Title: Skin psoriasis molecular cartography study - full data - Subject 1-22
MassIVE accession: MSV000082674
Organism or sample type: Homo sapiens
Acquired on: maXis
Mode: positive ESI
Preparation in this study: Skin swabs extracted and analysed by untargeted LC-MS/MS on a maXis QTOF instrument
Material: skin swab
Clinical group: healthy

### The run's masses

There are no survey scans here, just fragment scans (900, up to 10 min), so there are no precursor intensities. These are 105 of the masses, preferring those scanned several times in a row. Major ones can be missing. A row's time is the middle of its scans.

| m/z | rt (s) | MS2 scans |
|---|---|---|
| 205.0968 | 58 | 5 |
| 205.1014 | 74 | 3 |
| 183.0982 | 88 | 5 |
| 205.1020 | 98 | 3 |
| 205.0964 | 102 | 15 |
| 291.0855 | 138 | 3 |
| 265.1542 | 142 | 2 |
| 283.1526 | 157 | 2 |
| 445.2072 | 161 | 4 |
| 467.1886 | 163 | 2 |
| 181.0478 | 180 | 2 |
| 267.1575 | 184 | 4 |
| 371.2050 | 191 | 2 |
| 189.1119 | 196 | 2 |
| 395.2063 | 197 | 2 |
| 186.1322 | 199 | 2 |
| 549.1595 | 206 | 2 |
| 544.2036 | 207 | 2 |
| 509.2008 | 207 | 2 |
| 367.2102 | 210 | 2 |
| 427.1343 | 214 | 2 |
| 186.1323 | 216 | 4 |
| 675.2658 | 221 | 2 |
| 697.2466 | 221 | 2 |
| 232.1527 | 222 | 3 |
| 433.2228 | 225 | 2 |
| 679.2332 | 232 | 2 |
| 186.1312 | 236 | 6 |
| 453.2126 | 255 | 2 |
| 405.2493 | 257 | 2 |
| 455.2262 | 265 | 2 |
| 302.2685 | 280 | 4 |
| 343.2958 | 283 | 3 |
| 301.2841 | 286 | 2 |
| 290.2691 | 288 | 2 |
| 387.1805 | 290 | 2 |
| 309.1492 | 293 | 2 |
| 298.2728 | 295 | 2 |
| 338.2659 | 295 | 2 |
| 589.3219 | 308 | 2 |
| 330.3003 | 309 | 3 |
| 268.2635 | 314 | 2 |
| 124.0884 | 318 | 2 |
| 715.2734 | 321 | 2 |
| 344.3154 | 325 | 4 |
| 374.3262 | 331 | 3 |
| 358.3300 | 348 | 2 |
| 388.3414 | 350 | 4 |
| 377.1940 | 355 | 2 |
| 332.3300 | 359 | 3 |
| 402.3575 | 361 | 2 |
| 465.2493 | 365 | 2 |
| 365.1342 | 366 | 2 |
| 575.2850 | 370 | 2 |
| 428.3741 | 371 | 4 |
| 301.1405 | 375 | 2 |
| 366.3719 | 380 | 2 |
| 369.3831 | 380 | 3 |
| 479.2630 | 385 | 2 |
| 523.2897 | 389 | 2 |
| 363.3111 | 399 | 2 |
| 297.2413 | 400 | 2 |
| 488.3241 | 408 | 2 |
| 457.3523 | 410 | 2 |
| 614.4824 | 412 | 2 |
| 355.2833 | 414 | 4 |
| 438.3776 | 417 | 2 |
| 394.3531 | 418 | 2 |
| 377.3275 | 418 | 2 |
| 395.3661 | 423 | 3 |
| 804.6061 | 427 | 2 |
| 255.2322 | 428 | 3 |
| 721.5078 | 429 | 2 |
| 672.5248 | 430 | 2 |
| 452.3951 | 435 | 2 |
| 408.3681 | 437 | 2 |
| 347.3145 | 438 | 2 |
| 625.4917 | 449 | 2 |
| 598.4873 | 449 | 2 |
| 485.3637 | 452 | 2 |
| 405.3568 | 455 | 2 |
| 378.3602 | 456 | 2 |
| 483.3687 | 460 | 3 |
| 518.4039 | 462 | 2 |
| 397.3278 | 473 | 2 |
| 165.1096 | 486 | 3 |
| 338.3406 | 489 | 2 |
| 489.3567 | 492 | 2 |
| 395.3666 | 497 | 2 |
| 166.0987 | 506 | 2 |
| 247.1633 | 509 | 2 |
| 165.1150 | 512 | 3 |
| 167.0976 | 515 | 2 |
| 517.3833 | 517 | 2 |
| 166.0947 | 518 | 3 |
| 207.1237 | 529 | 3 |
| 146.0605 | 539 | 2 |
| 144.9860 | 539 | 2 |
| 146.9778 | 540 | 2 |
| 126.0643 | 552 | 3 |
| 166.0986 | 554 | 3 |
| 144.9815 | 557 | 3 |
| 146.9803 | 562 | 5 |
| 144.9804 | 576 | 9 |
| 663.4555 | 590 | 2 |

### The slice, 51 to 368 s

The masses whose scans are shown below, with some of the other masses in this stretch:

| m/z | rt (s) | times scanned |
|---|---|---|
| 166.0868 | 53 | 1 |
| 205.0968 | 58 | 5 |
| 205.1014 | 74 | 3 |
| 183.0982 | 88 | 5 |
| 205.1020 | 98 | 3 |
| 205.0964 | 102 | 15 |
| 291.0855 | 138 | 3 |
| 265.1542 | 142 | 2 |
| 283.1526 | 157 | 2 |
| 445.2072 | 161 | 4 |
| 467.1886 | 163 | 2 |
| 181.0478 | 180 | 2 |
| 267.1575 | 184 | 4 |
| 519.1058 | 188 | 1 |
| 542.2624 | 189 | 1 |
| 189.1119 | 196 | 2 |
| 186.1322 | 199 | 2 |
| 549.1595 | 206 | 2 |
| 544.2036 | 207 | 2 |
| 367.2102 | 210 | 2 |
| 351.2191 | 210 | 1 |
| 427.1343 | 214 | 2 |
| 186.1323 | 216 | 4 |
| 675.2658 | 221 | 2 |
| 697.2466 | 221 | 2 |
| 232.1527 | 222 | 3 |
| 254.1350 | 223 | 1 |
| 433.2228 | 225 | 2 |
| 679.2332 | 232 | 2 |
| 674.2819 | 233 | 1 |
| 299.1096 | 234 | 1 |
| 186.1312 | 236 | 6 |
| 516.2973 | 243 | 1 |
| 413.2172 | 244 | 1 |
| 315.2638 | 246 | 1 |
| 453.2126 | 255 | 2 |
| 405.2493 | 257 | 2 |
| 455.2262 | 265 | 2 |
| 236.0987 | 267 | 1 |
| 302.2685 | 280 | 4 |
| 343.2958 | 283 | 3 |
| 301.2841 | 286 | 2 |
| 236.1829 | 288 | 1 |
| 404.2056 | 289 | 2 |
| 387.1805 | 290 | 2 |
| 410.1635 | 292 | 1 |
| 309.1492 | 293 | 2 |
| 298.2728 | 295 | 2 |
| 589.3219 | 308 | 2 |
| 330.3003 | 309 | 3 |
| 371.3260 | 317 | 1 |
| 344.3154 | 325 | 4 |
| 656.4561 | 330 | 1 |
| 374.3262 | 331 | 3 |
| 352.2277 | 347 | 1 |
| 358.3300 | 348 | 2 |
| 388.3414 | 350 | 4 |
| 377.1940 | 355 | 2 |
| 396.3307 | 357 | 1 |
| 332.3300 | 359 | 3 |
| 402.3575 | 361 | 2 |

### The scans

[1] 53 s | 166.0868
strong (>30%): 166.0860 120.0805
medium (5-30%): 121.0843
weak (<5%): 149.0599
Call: Phenylalanine, NC(Cc1ccccc1)C(=O)O; C9H11NO2, [M+H]+. No standard was run. Confidence 0.93. Class: Carboxylic acids and derivatives.
Chance of each structure for C9H11NO2 [M+H]+:
93% Phenylalanine, NC(Cc1ccccc1)C(=O)O
7% other
Assigned peaks:
120.0805 C8H10N+ phenylalanine immonium
149.0599 C9H9O2+ (loss of NH3)
166.0860 C9H12NO2+ precursor

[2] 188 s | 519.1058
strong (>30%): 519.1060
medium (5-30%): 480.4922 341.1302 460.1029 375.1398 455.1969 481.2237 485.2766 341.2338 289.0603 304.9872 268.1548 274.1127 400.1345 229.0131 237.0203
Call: Best ion formula, uncertain: C22H24NaO13+. This ion alone may not settle the call.

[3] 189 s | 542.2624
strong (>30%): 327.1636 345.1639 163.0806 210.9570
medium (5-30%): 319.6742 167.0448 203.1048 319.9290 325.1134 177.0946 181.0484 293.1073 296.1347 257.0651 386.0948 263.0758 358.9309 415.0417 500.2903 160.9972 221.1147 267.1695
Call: Composition C26H40NO11+; not identified further. A better scan would help confirm this.

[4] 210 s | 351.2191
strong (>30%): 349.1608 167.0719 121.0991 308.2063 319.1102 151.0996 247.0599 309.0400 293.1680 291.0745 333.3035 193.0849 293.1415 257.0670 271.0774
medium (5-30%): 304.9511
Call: Best ion formula, uncertain: C20H31O5+. A better scan would help confirm this.

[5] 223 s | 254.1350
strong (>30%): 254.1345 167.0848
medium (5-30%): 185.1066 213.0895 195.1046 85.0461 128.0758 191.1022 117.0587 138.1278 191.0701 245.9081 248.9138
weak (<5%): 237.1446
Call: Composition C11H21NNaO4+; not identified further. This ion alone may not settle the call.

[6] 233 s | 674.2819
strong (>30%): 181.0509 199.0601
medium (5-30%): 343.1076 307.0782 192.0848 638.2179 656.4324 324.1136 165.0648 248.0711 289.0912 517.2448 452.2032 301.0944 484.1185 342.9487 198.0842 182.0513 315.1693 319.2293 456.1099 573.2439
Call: Best ion formula, uncertain: C34H44NO13+. Confidence 0.83.
Assigned peaks:
181.0509 C12H7NO+•
199.0601 C9H11O5+
248.0711 C16H10NO2+
289.0912 C12H17O8+
324.1136 C23H16O2+•
456.1099 C19H22NO12+
517.2448 C28H37O9+

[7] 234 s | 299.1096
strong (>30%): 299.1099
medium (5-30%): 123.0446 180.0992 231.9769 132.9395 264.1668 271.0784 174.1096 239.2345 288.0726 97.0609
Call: Composition C12H20NaO7+; not identified further. This ion alone may not settle the call.

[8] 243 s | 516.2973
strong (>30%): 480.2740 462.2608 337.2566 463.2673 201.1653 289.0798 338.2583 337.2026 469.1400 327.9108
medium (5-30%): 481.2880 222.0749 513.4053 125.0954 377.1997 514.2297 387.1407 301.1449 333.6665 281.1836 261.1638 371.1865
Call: Best ion formula, uncertain: C26H46NO7S+. Confidence 0.63. Class: Steroids and steroid derivatives.
Assigned peaks:
125.0954 C8H13O+
222.0749 C11H12NO4+
261.1638 C20H21+
301.1449 C15H25O4S+
338.2583 C24H34O+•
371.1865 C19H31O5S+
377.1997 C18H33O6S+
480.2740 C26H42NO5S+ (loss of 2 H2O)
481.2880 C26H43NO5S+•

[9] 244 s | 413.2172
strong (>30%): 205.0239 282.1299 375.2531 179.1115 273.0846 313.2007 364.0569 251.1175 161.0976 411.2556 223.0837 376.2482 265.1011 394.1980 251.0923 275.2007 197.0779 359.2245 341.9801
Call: Best ion formula, uncertain: C19H34NaO8+. This ion alone may not settle the call.

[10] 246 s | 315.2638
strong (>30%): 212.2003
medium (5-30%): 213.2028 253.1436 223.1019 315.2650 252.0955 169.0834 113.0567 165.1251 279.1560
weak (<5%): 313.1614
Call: Best ion formula, uncertain: C17H35N2O3+. A better scan would help confirm this. Confidence 0.84.
Assigned peaks:
212.2003 C13H26NO+
315.2650 C17H35N2O3+ precursor

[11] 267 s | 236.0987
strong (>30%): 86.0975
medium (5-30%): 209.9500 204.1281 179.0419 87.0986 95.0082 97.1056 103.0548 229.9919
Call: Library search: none. No confident formula.

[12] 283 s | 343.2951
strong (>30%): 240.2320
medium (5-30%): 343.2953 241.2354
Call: Composition C19H39N2O3+; not identified further. Confidence 0.99. Class: Carboxylic acids and derivatives.
Assigned peaks:
240.2320 C15H30NO+
343.2953 C19H39N2O3+ precursor

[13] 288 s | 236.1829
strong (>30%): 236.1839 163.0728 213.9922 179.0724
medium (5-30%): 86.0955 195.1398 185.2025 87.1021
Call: Best ion formula, uncertain: C14H23N2O+. The selected precursor is its M+1 isotope peak.

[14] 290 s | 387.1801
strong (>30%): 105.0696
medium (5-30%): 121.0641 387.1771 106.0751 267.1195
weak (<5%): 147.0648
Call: Ion C22H27O6+, likely [M+H]+ of C22H26O6; structure open. Confidence 0.91.
Chance of each structure for C22H26O6 [M+H]+:
51% Cc1ccc(C2OC3COC(c4ccc(C)cc4)OC3C(C(O)CO)O2)cc1
5% Cc1ccc(C2OCC(C3OC(c4ccc(C)cc4)OC3C(O)CO)O2)cc1
4% Cc1ccc(C2OCC(C(O)C(O)C3COC(c4ccc(C)cc4)O3)O2)cc1
40% other
Assigned peaks:
105.0696 C8H9+
121.0641 C8H9O+
387.1771 C22H27O6+ precursor

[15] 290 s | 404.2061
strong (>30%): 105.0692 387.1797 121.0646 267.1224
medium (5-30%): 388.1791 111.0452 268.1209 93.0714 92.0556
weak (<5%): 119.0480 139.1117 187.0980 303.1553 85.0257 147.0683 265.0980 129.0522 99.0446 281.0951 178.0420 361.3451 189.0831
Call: Elutes with scan 14, and together they fit one molecule, C22H26O6, as [M+H]+ there and [M+NH4]+ here. The ion is then C22H30NO6+.
Chance of each structure for C22H26O6 [M+NH4]+:
47% Cc1ccc(C2OC3COC(c4ccc(C)cc4)OC3C(C(O)CO)O2)cc1
6% Cc1cccc(C2OC3COC(c4cccc(C)c4)OC3C(C(O)CO)O2)c1
5% Cc1ccccc1C1OC2COC(c3ccccc3C)OC2C(C(O)CO)O1
4% Cc1ccc(C2OCC(C3OC(c4ccc(C)cc4)OC3C(O)CO)O2)cc1
38% other
Assigned peaks:
99.0446 C5H7O2+
105.0692 C8H9+
111.0452 C6H7O2+
119.0480 C8H7O+
121.0646 C8H9O+
139.1117 C9H15O+
267.1224 C14H19O5+
387.1797 C22H27O6+ (loss of NH3)

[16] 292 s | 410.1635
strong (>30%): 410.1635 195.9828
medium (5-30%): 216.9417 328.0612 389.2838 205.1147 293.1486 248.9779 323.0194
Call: Best ion formula, uncertain: C23H25ClN3O2+. A better scan would help confirm this.

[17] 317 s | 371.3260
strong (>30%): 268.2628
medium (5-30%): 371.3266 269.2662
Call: Composition C21H43N2O3+; not identified further. Confidence 0.99.
Assigned peaks:
268.2628 C17H34NO+
371.3266 C21H43N2O3+ precursor

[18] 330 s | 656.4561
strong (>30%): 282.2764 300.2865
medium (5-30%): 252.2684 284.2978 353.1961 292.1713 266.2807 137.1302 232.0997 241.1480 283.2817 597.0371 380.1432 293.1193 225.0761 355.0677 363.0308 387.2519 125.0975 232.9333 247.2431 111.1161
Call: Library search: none. No confident formula. Low-mass fragments fit 111.1161 C8H15+.

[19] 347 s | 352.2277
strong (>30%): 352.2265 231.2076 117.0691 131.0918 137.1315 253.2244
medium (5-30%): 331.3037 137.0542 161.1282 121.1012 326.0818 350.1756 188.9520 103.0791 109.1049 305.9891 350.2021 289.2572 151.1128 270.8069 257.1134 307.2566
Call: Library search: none. No confident formula. Low-mass fragments fit 151.1128 C10H15O+, 121.1012 C9H13+.

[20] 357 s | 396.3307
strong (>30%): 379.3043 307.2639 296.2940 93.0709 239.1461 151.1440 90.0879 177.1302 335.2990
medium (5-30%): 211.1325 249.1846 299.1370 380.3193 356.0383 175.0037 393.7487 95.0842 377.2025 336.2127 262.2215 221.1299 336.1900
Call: Composition C20H46NO6+; not identified further. A better scan would help confirm this.

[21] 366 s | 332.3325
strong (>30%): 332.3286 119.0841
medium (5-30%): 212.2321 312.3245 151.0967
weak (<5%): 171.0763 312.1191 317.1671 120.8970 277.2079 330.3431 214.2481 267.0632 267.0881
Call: Composition C23H42N+; not identified further. A better scan would help confirm this.

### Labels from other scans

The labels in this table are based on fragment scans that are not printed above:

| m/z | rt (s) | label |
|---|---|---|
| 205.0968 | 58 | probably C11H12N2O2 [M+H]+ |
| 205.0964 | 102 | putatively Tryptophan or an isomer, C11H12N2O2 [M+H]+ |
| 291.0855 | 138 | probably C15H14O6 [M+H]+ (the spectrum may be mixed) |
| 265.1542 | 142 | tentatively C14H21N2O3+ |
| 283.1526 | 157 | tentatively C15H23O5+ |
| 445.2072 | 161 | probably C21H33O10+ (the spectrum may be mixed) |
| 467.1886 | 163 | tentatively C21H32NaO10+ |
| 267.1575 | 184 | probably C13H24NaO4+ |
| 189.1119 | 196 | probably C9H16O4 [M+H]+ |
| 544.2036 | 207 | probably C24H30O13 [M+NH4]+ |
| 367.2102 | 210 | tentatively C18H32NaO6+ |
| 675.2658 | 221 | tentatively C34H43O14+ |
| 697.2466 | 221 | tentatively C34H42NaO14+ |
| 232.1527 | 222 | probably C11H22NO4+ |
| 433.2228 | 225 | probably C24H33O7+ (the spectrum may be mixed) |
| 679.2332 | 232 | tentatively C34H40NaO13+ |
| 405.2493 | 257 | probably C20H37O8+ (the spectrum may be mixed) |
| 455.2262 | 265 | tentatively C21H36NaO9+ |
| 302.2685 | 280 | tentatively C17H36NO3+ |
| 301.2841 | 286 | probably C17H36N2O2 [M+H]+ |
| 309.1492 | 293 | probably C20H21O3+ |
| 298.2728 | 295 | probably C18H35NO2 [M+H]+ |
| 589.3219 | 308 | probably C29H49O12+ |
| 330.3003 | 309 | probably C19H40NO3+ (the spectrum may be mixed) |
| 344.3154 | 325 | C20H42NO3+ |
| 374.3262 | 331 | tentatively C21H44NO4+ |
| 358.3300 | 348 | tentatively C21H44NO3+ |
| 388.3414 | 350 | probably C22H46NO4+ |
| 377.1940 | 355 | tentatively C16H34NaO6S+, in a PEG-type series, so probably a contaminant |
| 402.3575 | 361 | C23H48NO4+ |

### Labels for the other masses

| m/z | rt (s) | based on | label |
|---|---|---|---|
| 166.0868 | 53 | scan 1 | Phenylalanine, C9H11NO2 [M+H]+ |
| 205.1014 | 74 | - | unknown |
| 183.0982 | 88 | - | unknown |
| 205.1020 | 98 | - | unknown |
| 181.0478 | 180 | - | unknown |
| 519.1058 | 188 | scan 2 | tentatively C22H24NaO13+ |
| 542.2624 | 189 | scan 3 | probably C26H40NO11+ |
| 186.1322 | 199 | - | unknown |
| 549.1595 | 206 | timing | probably [M+Na]+ of the molecule that gives 544.2036 (C24H30O13) |
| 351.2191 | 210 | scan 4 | tentatively C20H31O5+ |
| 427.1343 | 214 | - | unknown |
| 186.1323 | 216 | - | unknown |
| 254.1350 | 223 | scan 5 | probably C11H21NNaO4+ |
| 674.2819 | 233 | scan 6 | tentatively C34H44NO13+ |
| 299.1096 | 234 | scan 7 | probably C12H20NaO7+ |
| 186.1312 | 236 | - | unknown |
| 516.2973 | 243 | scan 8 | tentatively C26H46NO7S+ |
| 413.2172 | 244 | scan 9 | tentatively C19H34NaO8+ |
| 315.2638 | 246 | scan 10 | tentatively C17H35N2O3+ |
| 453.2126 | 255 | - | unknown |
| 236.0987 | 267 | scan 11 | unknown |
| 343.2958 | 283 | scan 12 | C19H39N2O3+ |
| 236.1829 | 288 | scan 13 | perhaps an isotope peak of C14H23N2O+ |
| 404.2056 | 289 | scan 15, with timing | probably [M+NH4]+ of the molecule that gives 387.1805 (C22H26O6) |
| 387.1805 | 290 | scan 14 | probably C22H26O6 [M+H]+ |
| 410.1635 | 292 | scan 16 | tentatively C23H25ClN3O2+ |
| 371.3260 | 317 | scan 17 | C21H43N2O3+ |
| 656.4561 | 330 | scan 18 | unknown |
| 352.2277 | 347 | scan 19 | unknown |
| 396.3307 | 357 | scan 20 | probably C20H46NO6+ |
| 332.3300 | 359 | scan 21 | probably C23H42N+ |

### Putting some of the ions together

- At 207 s, 2 masses probably come from one molecule, C24H30O13: 544.2036 [M+NH4]+ and 549.1595 [M+Na]+.
- At 290 s, 2 masses probably come from one molecule, C22H26O6: 387.1805 [M+H]+ and 404.2056 [M+NH4]+.